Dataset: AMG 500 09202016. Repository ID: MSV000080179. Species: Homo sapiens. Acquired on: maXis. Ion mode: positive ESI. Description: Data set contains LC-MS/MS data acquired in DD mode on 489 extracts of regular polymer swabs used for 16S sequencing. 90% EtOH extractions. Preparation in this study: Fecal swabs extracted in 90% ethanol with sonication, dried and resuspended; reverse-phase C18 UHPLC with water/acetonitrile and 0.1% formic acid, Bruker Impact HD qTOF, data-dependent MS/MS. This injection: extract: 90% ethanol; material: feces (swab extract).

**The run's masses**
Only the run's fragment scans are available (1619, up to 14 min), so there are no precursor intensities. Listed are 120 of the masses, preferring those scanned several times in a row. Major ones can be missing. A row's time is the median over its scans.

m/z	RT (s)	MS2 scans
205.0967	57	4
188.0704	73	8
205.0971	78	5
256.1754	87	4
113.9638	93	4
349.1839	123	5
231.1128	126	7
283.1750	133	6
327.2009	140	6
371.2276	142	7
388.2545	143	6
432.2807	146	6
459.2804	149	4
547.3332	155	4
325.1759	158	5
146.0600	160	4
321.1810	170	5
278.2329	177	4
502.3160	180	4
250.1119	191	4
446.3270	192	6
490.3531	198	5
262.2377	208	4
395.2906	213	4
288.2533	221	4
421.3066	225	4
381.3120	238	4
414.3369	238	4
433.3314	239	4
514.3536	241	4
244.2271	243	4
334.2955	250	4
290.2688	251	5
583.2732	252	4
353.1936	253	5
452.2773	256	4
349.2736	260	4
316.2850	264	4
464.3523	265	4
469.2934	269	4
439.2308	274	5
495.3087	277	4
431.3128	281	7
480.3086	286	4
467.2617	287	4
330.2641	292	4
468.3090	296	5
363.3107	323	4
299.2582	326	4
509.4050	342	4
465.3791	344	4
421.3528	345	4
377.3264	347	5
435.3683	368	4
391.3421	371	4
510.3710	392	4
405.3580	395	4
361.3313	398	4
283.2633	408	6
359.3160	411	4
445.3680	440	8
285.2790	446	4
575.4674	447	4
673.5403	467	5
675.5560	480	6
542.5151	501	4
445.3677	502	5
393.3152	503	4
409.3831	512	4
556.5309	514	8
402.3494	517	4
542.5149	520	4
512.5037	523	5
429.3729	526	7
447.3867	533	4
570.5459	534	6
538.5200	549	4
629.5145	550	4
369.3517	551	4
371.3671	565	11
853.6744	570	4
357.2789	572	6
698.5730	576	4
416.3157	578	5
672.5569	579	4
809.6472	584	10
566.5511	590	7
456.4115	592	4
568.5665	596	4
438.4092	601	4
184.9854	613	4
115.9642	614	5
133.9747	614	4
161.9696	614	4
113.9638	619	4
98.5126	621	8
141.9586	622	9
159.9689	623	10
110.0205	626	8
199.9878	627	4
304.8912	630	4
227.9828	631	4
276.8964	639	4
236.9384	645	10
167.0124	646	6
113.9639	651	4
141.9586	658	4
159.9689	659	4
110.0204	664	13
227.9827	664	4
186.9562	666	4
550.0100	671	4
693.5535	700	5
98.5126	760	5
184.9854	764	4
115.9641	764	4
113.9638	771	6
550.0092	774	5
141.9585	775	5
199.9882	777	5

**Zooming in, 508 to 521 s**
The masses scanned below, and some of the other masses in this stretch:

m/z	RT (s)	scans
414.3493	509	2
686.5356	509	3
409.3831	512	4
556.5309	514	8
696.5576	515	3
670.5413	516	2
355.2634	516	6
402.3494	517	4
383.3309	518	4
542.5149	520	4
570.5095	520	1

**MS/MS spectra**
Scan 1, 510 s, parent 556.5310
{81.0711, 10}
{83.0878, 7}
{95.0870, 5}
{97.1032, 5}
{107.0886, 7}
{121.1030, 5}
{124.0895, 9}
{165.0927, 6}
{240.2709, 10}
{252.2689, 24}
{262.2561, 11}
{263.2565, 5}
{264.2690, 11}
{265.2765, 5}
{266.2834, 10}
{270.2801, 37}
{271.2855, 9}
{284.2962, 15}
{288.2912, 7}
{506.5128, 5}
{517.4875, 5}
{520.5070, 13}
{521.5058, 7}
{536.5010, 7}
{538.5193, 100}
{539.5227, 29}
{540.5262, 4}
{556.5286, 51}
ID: C34H70NO4+; most likely C34H69NO4 as [M+H]+. No structure assigned. (p = 0.88). Likely class: Sphingolipids.
Peak formulas, by exact mass:
- 252.2689: C17H34N+
- 264.2690: C18H34N+
- 266.2834: C18H36N+
- 520.5070: C34H66NO2+ loss of 2 H2O
- 538.5193: C34H68NO3+ loss of H2O
- 556.5286: C34H70NO4+ precursor

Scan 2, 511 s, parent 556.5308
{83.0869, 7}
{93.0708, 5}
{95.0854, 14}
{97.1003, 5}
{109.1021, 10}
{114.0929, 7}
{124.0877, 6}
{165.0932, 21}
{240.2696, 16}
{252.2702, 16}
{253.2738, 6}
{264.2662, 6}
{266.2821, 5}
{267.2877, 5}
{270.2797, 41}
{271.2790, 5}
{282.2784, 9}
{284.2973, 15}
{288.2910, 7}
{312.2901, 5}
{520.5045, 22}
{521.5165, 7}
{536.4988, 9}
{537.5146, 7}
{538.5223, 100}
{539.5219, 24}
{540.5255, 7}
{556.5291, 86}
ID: The ion is C34H70NO4+. This scan alone may not settle the call.

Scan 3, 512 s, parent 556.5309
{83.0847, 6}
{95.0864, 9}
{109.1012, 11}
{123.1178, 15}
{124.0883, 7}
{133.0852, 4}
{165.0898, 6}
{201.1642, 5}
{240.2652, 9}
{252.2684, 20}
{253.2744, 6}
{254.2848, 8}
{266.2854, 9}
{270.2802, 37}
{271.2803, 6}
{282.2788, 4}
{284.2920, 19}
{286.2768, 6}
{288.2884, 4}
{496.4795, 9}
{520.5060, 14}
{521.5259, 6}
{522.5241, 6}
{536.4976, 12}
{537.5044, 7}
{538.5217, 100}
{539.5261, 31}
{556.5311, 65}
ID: The ion is C34H70NO4+.

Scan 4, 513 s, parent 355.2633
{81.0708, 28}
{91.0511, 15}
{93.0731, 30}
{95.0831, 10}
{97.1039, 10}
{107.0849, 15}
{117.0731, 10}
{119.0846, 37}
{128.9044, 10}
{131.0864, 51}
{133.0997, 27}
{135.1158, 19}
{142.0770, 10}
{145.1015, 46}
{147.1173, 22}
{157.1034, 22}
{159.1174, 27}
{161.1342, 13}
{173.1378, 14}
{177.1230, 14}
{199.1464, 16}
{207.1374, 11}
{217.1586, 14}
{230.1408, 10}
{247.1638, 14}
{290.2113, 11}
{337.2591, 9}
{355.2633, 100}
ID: The ion is C24H35O2+. May be an in-source fragment.

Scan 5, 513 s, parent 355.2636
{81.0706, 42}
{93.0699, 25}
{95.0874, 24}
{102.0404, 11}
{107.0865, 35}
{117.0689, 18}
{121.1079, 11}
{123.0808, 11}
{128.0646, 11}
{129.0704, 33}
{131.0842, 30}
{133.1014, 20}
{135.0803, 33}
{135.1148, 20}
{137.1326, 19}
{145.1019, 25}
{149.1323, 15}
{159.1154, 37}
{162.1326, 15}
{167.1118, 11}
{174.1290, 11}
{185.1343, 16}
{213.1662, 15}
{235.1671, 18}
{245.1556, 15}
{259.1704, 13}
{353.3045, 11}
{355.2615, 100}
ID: The ion is C24H35O2+. May be an in-source fragment.

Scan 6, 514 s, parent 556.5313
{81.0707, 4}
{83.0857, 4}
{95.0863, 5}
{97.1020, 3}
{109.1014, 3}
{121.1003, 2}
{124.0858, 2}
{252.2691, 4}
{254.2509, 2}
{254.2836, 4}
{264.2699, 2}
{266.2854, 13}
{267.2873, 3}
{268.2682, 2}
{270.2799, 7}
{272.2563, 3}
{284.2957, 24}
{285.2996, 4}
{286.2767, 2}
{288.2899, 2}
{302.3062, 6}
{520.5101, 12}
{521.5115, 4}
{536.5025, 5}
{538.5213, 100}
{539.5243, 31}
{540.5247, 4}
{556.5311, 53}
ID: The ion is C34H70NO4+.

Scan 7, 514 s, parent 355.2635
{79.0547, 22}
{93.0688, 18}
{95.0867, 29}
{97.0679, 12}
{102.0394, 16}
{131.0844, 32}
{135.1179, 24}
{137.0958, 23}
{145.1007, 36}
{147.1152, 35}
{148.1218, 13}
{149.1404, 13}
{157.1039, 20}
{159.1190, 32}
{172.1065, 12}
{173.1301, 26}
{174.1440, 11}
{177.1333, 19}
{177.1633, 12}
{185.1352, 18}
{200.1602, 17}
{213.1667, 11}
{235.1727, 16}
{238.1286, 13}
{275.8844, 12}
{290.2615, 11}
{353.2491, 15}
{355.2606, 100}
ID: By mass alone: 145.1007 C11H13+, 137.0958 C9H13O+, 79.0547 C6H7+. No confident formula. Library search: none.

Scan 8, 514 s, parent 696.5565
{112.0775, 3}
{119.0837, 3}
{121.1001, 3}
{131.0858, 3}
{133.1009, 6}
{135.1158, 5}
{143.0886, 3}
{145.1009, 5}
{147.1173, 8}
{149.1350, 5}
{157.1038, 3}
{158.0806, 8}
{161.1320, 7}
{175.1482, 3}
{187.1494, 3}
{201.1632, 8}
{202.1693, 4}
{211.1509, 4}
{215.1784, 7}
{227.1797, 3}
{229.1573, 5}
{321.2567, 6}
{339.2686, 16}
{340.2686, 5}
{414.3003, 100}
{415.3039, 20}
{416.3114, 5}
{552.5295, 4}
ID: Best ion formula, uncertain: C44H74NO5+. (p = 0.81).
Peak formulas, by exact mass:
- 133.1009: C10H13+
- 135.1158: C10H15+
- 145.1009: C11H13+
- 147.1173: C11H15+
- 158.0806: C7H12NO3+
- 161.1320: C12H17+
- 201.1632: C15H21+
- 215.1784: C16H23+
- 321.2567: C24H33+
- 339.2686: C24H35O+
- 414.3003: C26H40NO3+

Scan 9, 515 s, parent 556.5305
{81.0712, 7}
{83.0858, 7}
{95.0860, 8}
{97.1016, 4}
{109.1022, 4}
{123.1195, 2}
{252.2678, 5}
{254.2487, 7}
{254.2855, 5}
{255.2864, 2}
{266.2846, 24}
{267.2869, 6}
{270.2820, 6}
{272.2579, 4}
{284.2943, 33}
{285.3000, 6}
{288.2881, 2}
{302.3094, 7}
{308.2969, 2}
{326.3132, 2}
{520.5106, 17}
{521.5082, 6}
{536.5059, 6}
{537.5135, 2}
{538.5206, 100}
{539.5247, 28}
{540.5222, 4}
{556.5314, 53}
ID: Probably Cer 34:0;O3, C34H69NO4, as [M+H]+. (p = 0.85).
Peak formulas, by exact mass:
- 83.0858: C6H11+
- 95.0860: C7H11+
- 252.2678: C17H34N+
- 254.2487: C16H32NO+
- 266.2846: C18H36N+
- 272.2579: C16H34NO2+
- 284.2943: C18H38NO+
- 538.5206: C34H68NO3+ loss of H2O
- 556.5314: C34H70NO4+ precursor

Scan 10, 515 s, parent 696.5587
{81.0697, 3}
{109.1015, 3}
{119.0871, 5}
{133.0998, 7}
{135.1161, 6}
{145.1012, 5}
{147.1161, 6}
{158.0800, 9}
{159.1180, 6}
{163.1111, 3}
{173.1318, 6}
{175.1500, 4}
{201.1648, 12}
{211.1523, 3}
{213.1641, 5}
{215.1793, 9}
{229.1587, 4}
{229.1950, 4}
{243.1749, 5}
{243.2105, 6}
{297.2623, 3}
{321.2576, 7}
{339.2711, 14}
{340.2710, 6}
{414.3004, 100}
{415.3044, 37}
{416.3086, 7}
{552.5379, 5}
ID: Best ion formula, uncertain: C44H74NO5+. (p = 0.81).
Peak formulas, by exact mass:
- 135.1161: C10H15+
- 145.1012: C11H13+
- 147.1161: C11H15+
- 173.1318: C13H17+
- 213.1641: C16H21+
- 215.1793: C16H23+
- 243.1749: C17H23O+
- 243.2105: C18H27+
- 321.2576: C24H33+
- 414.3004: C26H40NO3+

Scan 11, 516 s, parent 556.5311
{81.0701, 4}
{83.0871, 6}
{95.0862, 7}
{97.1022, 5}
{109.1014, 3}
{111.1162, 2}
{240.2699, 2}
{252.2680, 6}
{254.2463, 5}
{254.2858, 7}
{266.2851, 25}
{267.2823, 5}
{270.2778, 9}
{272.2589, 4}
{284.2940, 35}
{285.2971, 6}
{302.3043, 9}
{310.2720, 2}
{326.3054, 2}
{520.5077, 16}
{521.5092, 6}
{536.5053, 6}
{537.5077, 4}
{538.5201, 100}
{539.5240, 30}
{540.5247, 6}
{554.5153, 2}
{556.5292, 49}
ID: Probably Cer 34:0;O3, C34H69NO4, as [M+H]+. (p = 0.86).
Peak formulas, by exact mass:
- 81.0701: C6H9+
- 95.0862: C7H11+
- 252.2680: C17H34N+
- 266.2851: C18H36N+
- 284.2940: C18H38NO+
- 302.3043: C18H40NO2+
- 520.5077: C34H66NO2+ loss of 2 H2O
- 538.5201: C34H68NO3+ loss of H2O
- 556.5292: C34H70NO4+ precursor

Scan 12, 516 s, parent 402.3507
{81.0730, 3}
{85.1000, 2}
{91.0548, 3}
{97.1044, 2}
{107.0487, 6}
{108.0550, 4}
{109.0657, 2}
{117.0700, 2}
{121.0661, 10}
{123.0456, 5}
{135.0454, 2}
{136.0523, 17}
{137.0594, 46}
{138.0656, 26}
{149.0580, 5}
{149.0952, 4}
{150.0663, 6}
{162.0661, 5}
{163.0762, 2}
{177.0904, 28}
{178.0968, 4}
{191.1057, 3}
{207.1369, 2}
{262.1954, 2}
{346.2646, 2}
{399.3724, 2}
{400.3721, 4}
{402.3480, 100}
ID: By mass alone: 138.0656 C6H8N3O+, 108.0550 C5H6N3+, 107.0487 C7H7O+. No confident formula. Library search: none.

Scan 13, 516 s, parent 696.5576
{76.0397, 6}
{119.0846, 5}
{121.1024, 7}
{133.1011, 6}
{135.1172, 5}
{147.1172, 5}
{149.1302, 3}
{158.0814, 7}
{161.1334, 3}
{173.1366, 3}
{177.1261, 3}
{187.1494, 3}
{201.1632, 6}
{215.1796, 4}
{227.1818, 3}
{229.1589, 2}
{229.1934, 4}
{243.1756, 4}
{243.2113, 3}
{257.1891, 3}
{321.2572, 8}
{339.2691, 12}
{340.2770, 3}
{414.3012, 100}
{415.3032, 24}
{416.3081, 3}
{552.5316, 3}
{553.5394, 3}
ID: Best ion formula, uncertain: C44H74NO5+. (p = 0.81).
Peak formulas, by exact mass:
- 76.0397: C2H6NO2+
- 119.0846: C9H11+
- 133.1011: C10H13+
- 135.1172: C10H15+
- 147.1172: C11H15+
- 158.0814: C7H12NO3+
- 201.1632: C15H21+
- 321.2572: C24H33+
- 339.2691: C24H35O+
- 414.3012: C26H40NO3+

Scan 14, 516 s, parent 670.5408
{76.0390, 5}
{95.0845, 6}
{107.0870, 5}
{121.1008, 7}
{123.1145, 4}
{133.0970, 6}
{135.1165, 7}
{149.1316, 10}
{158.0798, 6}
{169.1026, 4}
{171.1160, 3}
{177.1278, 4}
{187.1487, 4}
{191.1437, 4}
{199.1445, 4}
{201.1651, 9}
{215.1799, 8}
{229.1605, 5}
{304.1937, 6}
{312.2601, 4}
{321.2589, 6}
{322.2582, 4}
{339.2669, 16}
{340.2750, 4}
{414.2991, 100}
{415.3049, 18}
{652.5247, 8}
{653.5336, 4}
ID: The ion is C42H72NO5+. (p = 0.92). Likely class: Steroids and steroid derivatives.
Peak formulas, by exact mass:
- 76.0390: C2H6NO2+
- 95.0845: C7H11+
- 121.1008: C9H13+
- 135.1165: C10H15+
- 149.1316: C11H17+
- 177.1278: C12H17O+
- 187.1487: C14H19+
- 215.1799: C16H23+
- 339.2669: C24H35O+
- 414.2991: C26H40NO3+

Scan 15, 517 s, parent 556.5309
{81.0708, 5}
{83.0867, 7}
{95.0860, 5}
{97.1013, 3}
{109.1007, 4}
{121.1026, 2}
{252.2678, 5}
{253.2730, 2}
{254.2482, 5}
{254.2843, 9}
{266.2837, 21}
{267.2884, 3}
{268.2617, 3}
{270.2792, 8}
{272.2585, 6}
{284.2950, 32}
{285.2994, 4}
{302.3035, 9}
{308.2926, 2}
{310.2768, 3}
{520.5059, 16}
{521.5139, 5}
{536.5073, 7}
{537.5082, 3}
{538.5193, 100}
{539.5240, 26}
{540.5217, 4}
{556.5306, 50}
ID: Probably Cer 34:0;O3, C34H69NO4, as [M+H]+. (p = 0.86).
Peak formulas, by exact mass:
- 81.0708: C6H9+
- 95.0860: C7H11+
- 109.1007: C8H13+
- 252.2678: C17H34N+
- 254.2482: C16H32NO+
- 254.2843: C17H36N+
- 266.2837: C18H36N+
- 270.2792: C17H36NO+
- 272.2585: C16H34NO2+
- 284.2950: C18H38NO+
- 538.5193: C34H68NO3+ loss of H2O
- 556.5306: C34H70NO4+ precursor

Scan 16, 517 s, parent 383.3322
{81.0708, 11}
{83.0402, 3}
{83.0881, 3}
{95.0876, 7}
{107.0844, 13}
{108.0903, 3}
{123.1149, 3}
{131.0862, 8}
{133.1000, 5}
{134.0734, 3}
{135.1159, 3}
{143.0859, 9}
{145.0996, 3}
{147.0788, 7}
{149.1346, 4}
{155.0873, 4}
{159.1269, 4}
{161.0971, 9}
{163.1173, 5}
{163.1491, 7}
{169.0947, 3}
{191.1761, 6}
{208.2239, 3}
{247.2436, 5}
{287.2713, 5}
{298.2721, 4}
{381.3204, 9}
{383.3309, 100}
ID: Best ion formula, uncertain: C27H43O+. This scan alone may not settle the call.

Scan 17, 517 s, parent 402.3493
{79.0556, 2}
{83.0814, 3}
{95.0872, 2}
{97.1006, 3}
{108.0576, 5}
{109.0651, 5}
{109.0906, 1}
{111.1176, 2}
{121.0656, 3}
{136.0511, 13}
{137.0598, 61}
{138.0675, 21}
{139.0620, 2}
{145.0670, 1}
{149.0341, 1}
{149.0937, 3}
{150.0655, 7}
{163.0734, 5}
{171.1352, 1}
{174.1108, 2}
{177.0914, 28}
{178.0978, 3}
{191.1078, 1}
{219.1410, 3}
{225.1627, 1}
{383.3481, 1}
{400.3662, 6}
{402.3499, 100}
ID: By mass alone: 137.0598 C8H9O2+, 109.0651 C7H9O+, 97.1006 C7H13+. Candidate ion formulas, none certain: C23H49NO2P+, score 0.09. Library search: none.

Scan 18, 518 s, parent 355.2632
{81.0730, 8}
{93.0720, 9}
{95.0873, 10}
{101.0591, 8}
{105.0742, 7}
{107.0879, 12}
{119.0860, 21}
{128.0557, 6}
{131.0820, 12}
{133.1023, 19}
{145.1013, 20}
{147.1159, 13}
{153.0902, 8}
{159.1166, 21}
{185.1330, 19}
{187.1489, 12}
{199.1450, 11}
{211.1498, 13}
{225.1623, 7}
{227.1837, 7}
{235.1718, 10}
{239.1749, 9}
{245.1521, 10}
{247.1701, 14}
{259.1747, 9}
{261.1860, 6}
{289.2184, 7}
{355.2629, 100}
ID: The ion is C24H35O2+. May be an in-source fragment.

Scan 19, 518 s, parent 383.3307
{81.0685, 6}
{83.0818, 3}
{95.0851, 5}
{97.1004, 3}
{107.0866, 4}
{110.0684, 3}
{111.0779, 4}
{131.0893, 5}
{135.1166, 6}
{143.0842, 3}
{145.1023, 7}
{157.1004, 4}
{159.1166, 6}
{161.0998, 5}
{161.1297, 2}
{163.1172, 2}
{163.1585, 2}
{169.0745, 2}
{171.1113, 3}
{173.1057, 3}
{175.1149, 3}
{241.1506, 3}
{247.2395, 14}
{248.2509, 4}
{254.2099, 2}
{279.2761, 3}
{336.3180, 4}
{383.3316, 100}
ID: Best ion formula, uncertain: C27H43O+.

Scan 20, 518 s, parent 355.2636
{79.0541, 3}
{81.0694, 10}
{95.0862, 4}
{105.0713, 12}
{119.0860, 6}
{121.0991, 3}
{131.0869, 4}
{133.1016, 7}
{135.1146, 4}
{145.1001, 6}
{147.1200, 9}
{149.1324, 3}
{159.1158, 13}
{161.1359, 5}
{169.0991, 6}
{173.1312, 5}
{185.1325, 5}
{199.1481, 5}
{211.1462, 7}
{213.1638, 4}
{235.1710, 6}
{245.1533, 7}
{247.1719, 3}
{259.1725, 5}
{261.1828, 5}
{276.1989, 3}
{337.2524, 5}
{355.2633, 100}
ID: The ion is C24H35O2+. May be an in-source fragment.

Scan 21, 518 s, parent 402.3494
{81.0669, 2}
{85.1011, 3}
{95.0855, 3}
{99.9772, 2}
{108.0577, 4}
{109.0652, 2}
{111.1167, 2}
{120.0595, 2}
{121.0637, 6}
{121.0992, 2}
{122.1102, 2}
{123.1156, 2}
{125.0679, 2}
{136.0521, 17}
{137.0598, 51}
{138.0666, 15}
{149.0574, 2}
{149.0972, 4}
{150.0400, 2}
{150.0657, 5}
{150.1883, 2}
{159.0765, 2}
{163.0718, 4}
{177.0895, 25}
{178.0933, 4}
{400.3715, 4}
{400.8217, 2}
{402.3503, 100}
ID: By mass alone: 150.0657 C7H8N3O+, 138.0666 C6H8N3O+, 137.0598 C8H9O2+, 95.0855 C7H11+, 85.1011 C6H13+. No confident formula. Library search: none.

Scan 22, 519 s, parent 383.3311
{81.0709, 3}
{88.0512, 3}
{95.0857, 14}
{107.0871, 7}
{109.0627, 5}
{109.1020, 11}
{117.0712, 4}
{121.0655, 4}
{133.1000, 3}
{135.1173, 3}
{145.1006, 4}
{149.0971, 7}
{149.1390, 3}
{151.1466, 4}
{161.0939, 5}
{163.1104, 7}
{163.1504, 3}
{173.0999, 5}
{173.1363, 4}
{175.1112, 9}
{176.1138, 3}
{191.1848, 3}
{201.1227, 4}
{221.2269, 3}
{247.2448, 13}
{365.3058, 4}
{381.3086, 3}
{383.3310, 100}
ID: Best ion formula, uncertain: C27H43O+.

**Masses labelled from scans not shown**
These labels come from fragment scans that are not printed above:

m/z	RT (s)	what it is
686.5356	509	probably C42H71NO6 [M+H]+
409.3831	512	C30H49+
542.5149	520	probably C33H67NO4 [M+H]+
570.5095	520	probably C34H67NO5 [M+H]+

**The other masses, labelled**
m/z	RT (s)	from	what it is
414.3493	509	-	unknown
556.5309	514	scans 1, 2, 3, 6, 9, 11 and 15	likely Cer 34:0;O3, C34H69NO4 [M+H]+
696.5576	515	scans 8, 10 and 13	tentatively C44H74NO5+
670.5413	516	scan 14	C42H72NO5+
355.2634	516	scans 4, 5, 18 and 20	probably C24H35O2+
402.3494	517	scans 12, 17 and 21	unknown
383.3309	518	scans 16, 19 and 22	tentatively C27H43O+